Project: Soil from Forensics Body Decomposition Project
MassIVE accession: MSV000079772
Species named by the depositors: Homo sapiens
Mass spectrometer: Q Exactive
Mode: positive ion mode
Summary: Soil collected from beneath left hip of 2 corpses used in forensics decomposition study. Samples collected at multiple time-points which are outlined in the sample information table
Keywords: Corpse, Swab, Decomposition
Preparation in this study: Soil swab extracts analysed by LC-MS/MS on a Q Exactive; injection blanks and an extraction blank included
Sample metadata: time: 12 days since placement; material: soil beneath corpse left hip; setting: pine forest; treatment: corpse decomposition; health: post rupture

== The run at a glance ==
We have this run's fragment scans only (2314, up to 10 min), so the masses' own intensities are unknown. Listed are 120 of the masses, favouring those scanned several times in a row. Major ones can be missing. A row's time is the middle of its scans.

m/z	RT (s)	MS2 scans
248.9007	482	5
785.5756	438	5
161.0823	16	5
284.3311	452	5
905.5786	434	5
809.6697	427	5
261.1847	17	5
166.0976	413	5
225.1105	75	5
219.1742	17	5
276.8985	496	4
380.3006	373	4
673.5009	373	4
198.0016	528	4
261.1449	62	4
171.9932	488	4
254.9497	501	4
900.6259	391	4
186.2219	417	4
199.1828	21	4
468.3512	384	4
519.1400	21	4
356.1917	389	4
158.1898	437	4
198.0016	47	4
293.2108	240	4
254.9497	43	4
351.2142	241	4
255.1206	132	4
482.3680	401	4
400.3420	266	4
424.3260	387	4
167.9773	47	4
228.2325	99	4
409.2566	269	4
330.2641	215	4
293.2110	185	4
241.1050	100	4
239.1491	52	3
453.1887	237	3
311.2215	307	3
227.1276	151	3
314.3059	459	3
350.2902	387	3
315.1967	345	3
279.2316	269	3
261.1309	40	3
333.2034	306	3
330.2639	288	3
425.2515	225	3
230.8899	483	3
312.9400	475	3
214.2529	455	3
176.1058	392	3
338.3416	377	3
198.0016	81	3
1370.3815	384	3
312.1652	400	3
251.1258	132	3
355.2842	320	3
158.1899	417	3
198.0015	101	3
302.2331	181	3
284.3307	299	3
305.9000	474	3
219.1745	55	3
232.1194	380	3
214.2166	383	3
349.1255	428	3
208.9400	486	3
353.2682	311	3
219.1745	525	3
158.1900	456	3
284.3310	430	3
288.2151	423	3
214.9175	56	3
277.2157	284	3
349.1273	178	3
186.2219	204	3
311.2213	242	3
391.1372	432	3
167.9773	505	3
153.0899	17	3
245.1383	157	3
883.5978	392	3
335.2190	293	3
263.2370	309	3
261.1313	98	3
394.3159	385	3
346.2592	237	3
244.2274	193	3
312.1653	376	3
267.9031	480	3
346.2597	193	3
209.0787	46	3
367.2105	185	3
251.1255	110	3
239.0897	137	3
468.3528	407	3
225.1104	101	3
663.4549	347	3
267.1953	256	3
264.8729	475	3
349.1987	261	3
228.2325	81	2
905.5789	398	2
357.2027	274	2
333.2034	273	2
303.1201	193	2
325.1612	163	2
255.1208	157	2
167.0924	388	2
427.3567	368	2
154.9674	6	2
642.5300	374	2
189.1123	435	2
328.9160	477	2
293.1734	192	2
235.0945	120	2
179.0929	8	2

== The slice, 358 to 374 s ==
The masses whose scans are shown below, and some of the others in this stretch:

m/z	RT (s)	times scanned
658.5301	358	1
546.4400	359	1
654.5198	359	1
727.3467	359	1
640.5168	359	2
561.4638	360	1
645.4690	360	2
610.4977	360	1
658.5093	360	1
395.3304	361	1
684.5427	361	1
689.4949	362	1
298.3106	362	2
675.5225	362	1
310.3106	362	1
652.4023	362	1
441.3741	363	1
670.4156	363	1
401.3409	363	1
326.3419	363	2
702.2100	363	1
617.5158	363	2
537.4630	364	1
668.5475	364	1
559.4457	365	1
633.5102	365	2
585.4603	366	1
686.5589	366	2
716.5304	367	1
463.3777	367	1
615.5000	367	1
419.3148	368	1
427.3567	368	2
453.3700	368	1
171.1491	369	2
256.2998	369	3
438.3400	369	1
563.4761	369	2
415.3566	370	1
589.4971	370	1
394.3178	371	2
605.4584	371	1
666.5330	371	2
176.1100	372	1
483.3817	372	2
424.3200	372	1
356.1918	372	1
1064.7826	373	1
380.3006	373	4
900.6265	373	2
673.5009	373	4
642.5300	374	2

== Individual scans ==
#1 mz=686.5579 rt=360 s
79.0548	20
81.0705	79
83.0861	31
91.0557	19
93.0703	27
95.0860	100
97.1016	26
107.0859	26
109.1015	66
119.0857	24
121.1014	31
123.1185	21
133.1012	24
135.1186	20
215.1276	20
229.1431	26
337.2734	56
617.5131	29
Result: Best ion formula, uncertain: C39H76NO8+. This ion alone may not settle the call. Estimated probability 0.72.
Fragment ions: 337.2734 C21H37O3+; 229.1431 C12H21O4+; 215.1276 C11H19O4+; 133.1012 C10H13+; 119.0857 C9H11+; 109.1015 C8H13+; 107.0859 C8H11+; 97.1016 C7H13+; 95.0860 C7H11+; 93.0703 C7H9+; 83.0861 C6H11+; 81.0705 C6H9+; 79.0548 C6H7+

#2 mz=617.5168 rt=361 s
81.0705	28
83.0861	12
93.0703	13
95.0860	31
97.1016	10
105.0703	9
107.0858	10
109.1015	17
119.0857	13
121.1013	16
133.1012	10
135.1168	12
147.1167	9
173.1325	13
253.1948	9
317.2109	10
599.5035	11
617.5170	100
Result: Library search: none. Tentative formulas, best first: C39H69O5+, score 0.70; C36H73O5S+, score 0.12. Top candidate: [M+H]+ of C39H68O5. Assuming C39H69O5+: assigned product ions: 599.5035 C39H67O4+, 317.2109 C20H29O3+, 253.1948 C19H25+, 173.1325 C13H17+, 147.1167 C11H15+, 135.1168 C10H15+, 133.1012 C10H13+, 119.0857 C9H11+, 109.1015 C8H13+, 107.0858 C8H11+, 105.0703 C8H9+, 97.1016 C7H13+, 95.0860 C7H11+, 93.0703 C7H9+, 83.0861 C6H11+, 81.0705 C6H9+.

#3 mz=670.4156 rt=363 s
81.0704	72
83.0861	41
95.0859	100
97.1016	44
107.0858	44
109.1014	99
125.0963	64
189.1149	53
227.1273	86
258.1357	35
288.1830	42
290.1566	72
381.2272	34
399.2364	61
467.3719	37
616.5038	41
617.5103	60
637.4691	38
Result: Best ion formula, uncertain: C35H60NO11+. Estimated probability 0.71.
Fragment ions: 467.3719 C28H51O5+; 399.2364 C21H35O7+; 381.2272 C21H33O6+; 288.1830 C14H26NO5+; 258.1357 C12H20NO5+; 227.1273 C12H19O4+; 189.1149 C12H15NO+•; 125.0963 C8H13O+; 109.1014 C8H13+; 107.0858 C8H11+; 97.1016 C7H13+; 95.0859 C7H11+; 83.0861 C6H11+; 81.0704 C6H9+

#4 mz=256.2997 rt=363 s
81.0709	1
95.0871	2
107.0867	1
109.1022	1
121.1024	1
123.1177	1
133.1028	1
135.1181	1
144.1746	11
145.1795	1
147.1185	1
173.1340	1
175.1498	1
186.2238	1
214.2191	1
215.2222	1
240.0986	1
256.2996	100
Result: The ion is C17H38N+. Estimated probability 0.92. Class: Organonitrogen compounds. This scan alone may not settle the call.
Fragment ions: 256.2996 precursor; 144.1746 C9H22N+

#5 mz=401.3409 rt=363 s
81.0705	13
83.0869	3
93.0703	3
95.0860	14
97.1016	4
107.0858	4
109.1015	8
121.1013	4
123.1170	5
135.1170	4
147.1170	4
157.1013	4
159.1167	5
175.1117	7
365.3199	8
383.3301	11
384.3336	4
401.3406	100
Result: [M+H]+ of C27H44O2. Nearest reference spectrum 7-Oxocholesterol, CC(C)CCCC(C)C1CCC2C3C(=O)C=C4CC(O)CCC4(C)C3CCC12C; the fit is partial, so an isomer is as likely. Alternative with the same formula: Calcidiol (C=C1CCC(O)CC1=CC=C1CCCC2(C)C1CCC2C(C)CCCC(C)(C)O). Belongs to Lipids and lipid-like molecules > Steroids and steroid derivatives.
Fragment ions: 401.3406 precursor; 383.3301 C27H43O+; 365.3199 C27H41+; 175.1117 C12H15O+; 159.1167 C12H15+; 157.1013 C12H13+; 147.1170 C11H15+; 135.1170 C10H15+; 123.1170 C9H15+; 109.1015 C8H13+; 107.0858 C8H11+; 95.0860 C7H11+; 93.0703 C7H9+; 81.0705 C6H9+

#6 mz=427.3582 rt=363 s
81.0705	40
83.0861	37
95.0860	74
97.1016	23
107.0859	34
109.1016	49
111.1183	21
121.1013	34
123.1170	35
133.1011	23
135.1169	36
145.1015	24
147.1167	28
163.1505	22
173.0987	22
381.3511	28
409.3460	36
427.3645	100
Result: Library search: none. Tentative formulas, best first: C29H47O2+, score 0.90. Assuming C29H47O2+: peaks explained: 409.3460 C29H45O+, 381.3511 C28H45+, 147.1167 C11H15+, 145.1015 C11H13+, 135.1169 C10H15+, 133.1011 C10H13+, 123.1170 C9H15+, 109.1016 C8H13+, 107.0859 C8H11+, 97.1016 C7H13+, 95.0860 C7H11+, 83.0861 C6H11+, 81.0705 C6H9+.

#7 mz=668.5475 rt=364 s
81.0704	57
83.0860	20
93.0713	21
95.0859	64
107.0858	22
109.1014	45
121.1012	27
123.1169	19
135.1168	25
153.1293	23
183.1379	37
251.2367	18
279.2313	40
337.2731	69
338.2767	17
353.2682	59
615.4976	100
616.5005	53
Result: Best ion formula, uncertain: C39H74NO7+.
Fragment ions: 615.4976 C39H67O5+; 353.2682 C21H37O4+; 337.2731 C21H37O3+; 279.2313 C18H31O2+; 251.2367 C17H31O+; 183.1379 C11H19O2+; 135.1168 C10H15+; 123.1169 C9H15+; 109.1014 C8H13+; 107.0858 C8H11+; 95.0859 C7H11+; 83.0860 C6H11+; 81.0704 C6H9+

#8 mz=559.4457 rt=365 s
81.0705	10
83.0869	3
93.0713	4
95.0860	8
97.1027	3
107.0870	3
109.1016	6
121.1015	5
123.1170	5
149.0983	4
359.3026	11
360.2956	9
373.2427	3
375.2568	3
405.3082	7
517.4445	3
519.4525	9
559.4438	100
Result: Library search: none. No formula scored well. Small ions: 123.1170 C9H15+, 109.1016 C8H13+, 95.0860 C7H11+, 81.0705 C6H9+.

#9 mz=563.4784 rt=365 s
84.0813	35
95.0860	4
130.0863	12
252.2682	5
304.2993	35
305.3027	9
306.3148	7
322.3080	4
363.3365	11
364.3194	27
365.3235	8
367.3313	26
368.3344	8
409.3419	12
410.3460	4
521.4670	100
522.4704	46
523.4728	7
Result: Best ion formula, uncertain: C34H63N2O4+. Estimated probability 0.53.
Fragment ions: 521.4670 C32H61N2O3+; 409.3419 C24H45N2O3+; 367.3313 C22H43N2O2+; 364.3194 C23H42NO2+; 363.3365 C23H43N2O+; 306.3148 C21H40N+; 304.2993 C21H38N+; 252.2682 C17H34N+; 130.0863 C6H12NO2+; 95.0860 C7H11+; 84.0813 C5H10N+

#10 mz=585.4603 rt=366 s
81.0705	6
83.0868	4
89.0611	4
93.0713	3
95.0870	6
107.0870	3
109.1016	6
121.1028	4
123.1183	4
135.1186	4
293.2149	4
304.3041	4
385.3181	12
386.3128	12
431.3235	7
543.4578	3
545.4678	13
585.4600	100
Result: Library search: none. No formula scored well. Small ions: 109.1016 C8H13+, 81.0705 C6H9+.

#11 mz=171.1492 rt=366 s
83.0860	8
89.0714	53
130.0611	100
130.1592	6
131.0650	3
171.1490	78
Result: Ion C9H19N2O+, likely [M+H]+ of C9H18N2O; structure open.

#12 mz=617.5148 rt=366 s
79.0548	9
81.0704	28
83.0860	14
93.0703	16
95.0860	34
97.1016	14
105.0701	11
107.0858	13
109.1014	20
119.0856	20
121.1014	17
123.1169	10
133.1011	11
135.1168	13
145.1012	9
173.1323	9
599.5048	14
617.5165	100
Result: Best ion formula, uncertain: C39H69O5+. Estimated probability 0.70.
Fragment ions: 617.5165 precursor; 599.5048 C39H67O4+; 173.1323 C13H17+; 145.1012 C11H13+; 135.1168 C10H15+; 133.1011 C10H13+; 123.1169 C9H15+; 119.0856 C9H11+; 109.1014 C8H13+; 107.0858 C8H11+; 105.0701 C8H9+; 97.1016 C7H13+; 95.0860 C7H11+; 93.0703 C7H9+; 83.0860 C6H11+; 81.0704 C6H9+; 79.0548 C6H7+

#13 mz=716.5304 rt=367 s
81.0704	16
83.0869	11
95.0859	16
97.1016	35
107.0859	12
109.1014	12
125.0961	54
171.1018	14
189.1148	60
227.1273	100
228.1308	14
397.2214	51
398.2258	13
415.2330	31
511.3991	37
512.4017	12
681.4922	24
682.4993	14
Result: The ion is C39H74NO10+. Estimated probability 0.99. Class: Glycerolipids.
Fragment ions: 682.4993 C39H70O9+•; 681.4922 C39H69O9+; 511.3991 C30H55O6+; 415.2330 C21H35O8+; 227.1273 C12H19O4+; 189.1148 C12H15NO+•; 171.1018 C9H15O3+; 125.0961 C8H13O+; 109.1014 C8H13+; 107.0859 C8H11+; 97.1016 C7H13+; 95.0859 C7H11+; 81.0704 C6H9+

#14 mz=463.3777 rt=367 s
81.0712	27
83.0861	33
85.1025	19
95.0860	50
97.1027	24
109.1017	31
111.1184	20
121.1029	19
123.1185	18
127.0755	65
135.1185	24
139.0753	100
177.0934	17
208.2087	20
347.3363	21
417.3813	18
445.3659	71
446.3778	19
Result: The ion is C29H51O4+. This scan alone may not settle the call. Estimated probability 0.93.
Fragment ions: 446.3778 C29H50O3+•; 445.3659 C29H49O3+; 139.0753 C8H11O2+; 127.0755 C7H11O2+; 109.1017 C8H13+; 95.0860 C7H11+; 83.0861 C6H11+
Chance of each structure for C29H50O4 [M+H]+: Alpha-Tocospiro A, CC(=O)C1(O)C(C)=C(C)C(=O)C12CCC(C)(CCCC(C)CCCC(C)CCCC(C)C)O2, p=0.19; CC(=O)C12OC(C)(CCCC(C)CCCC(C)CCCC(C)C)CCC1(O)C(=O)C(C)=C2C, p=0.19; CC1=C(C)C(=O)C2(C)OC(C)(CCCC(C)CCCC(C)CCCC(C)C)CCC2(O)C1=O, p=0.03; something else, p=0.59

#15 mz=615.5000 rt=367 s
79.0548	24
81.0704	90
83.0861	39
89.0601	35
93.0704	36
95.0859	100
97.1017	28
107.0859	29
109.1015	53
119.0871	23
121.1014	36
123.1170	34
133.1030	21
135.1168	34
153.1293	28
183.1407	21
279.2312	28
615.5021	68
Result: Best ion formula, uncertain: C39H67O5+. Estimated probability 0.68.
Fragment ions: 615.5021 precursor; 279.2312 C18H31O2+; 135.1168 C10H15+; 123.1170 C9H15+; 109.1015 C8H13+; 107.0859 C8H11+; 97.1017 C7H13+; 95.0859 C7H11+; 93.0704 C7H9+; 83.0861 C6H11+; 81.0704 C6H9+; 79.0548 C6H7+

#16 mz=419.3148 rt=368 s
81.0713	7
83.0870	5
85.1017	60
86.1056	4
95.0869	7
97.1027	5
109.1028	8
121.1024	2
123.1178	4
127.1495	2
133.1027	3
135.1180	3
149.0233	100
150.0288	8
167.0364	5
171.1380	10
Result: Ion C26H43O4+, likely [M+H]+ of C26H42O4; structure open. Estimated probability 0.95. Class: Benzene and substituted derivatives.
Fragment ions: 171.1380 C10H19O2+; 149.0233 C8H5O3+; 85.1017 C6H13+

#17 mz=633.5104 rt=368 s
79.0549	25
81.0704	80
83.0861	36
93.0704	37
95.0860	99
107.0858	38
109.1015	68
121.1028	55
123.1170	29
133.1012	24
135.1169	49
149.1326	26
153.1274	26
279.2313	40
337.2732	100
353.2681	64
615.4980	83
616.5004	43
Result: Tentatively CCCCCC=CCC=CCCCCCCCC(=O)OCC(COO)OC(=O)CCCCCCCC=CCC=CCCCCC or a related isomer (C39H68O6, [M+H]+). Estimated probability 0.50.
Fragment ions: 615.4980 C39H67O5+; 353.2681 C21H37O4+; 337.2732 C21H37O3+; 279.2313 C18H31O2+; 153.1274 C10H17O+; 149.1326 C11H17+; 135.1169 C10H15+; 133.1012 C10H13+; 123.1170 C9H15+; 109.1015 C8H13+; 107.0858 C8H11+; 95.0860 C7H11+; 93.0704 C7H9+; 83.0861 C6H11+; 81.0704 C6H9+; 79.0549 C6H7+

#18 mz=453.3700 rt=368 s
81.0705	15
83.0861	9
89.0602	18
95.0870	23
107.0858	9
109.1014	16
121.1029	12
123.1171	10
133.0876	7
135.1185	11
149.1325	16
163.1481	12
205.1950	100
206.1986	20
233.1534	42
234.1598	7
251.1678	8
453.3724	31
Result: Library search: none. No formula scored well. Small ions: 163.1481 C12H19+, 149.1325 C11H17+, 123.1171 C9H15+, 109.1014 C8H13+, 107.0858 C8H11+, 89.0602 C4H9O2+, 83.0861 C6H11+, 81.0705 C6H9+.

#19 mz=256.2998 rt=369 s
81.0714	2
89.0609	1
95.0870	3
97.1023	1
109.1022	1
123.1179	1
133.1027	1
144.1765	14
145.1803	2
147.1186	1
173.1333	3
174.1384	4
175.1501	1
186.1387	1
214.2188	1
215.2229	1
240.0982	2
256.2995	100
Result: Best ion formula, uncertain: C17H38N+.

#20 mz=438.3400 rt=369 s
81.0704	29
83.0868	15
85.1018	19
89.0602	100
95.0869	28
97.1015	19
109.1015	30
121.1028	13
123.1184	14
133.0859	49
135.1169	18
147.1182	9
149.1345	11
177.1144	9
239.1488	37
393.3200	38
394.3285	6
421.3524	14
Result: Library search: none. Tentative formulas, best first: C22H48NO7+, score 0.11. Losses from the precursor: CH3NO to 393.3200. Small ions: 147.1182 C11H15+, 135.1169 C10H15+, 109.1015 C8H13+, 97.1015 C7H13+, 89.0602 C4H9O2+, 85.1018 C6H13+, 81.0704 C6H9+.

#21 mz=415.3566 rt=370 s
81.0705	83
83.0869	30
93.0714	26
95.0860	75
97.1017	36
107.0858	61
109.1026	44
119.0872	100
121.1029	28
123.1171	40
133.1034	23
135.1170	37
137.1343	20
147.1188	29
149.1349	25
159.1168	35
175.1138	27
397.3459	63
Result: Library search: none. No formula scored well. Losses from the precursor: H2O to 397.3459. Small ions: 159.1168 C12H15+, 135.1170 C10H15+, 123.1171 C9H15+, 107.0858 C8H11+, 97.1017 C7H13+, 95.0860 C7H11+, 81.0705 C6H9+.

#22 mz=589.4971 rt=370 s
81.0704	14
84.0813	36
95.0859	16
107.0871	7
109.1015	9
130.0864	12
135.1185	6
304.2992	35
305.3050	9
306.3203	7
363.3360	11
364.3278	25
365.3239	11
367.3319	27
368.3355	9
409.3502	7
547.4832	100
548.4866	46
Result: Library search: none. No formula scored well. Small ions: 109.1015 C8H13+, 95.0859 C7H11+, 84.0813 C5H10N+, 81.0704 C6H9+.

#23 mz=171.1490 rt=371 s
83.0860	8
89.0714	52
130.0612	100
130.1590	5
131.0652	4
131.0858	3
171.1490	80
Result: Ion C9H19N2O+, likely [M+H]+ of C9H18N2O; structure open.

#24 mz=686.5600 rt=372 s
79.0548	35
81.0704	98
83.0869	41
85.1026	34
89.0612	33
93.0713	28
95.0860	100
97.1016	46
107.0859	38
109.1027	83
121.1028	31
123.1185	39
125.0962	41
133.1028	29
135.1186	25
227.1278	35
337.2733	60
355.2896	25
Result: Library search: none. No formula scored well. Small ions: 107.0859 C8H11+, 97.1016 C7H13+, 95.0860 C7H11+, 81.0704 C6H9+, 79.0548 C6H7+.

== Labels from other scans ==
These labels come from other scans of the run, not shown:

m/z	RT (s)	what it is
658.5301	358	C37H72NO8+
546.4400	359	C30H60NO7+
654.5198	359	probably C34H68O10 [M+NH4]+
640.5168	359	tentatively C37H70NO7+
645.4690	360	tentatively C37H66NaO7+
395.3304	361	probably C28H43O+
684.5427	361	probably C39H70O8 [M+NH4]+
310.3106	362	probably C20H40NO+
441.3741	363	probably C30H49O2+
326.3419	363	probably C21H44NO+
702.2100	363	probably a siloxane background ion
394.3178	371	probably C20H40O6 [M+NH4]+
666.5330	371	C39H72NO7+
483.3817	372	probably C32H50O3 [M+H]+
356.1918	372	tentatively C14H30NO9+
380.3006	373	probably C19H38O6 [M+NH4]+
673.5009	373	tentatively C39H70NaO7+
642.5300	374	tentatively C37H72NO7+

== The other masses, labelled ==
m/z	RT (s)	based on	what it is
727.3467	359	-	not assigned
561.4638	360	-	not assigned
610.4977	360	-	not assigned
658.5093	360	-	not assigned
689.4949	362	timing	probably [M+Na]+ of the molecule that gives 684.5427 (C39H70O8)
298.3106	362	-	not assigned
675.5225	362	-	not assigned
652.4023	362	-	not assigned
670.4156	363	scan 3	tentatively C35H60NO11+
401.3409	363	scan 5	tentatively 7-Oxocholesterol or an isomer, C27H44O2 [M+H]+
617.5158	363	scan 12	tentatively C39H69O5+
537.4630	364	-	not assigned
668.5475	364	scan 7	tentatively C39H74NO7+
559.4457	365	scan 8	not assigned
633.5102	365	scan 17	tentatively CCCCCC=CCC=CCCCCCCCC(=O)OCC(COO)OC(=O)CCCCCCCC=CCC=CCCCCC or an isomer, C39H68O6 [M+H]+
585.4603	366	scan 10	not assigned
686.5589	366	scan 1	tentatively C39H76NO8+
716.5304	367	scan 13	C39H74NO10+
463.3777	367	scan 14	probably C29H51O4+
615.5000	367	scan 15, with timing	probably [M+H-H2O]+ of the molecule that gives 633.5102 (C39H68O6)
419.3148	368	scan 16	probably C26H42O4 [M+H]+
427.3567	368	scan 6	not assigned
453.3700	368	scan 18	not assigned
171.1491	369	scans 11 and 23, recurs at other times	probably C9H18N2O [M+H]+ (perhaps background, or a peak's tail)
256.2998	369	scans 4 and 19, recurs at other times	probably C17H38N+ (perhaps background, or a peak's tail)
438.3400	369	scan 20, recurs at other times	not assigned (perhaps background, or a peak's tail)
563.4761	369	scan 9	tentatively C34H63N2O4+
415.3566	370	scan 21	not assigned
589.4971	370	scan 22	not assigned
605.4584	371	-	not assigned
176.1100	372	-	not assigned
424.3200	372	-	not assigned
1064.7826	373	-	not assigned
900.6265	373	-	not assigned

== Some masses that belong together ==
- At 361 s, 2 masses probably come from one molecule, C39H70O8: 684.5427 [M+NH4]+ and 689.4949 [M+Na]+.
- At 365 s, 2 masses probably come from one molecule, tentatively CCCCCC=CCC=CCCCCCCCC(=O)OCC(COO)OC(=O)CCCCCCCC=CCC=CCCCCC or an isomer (C39H68O6): 633.5102 [M+H]+ and 615.5000 [M+H-H2O]+.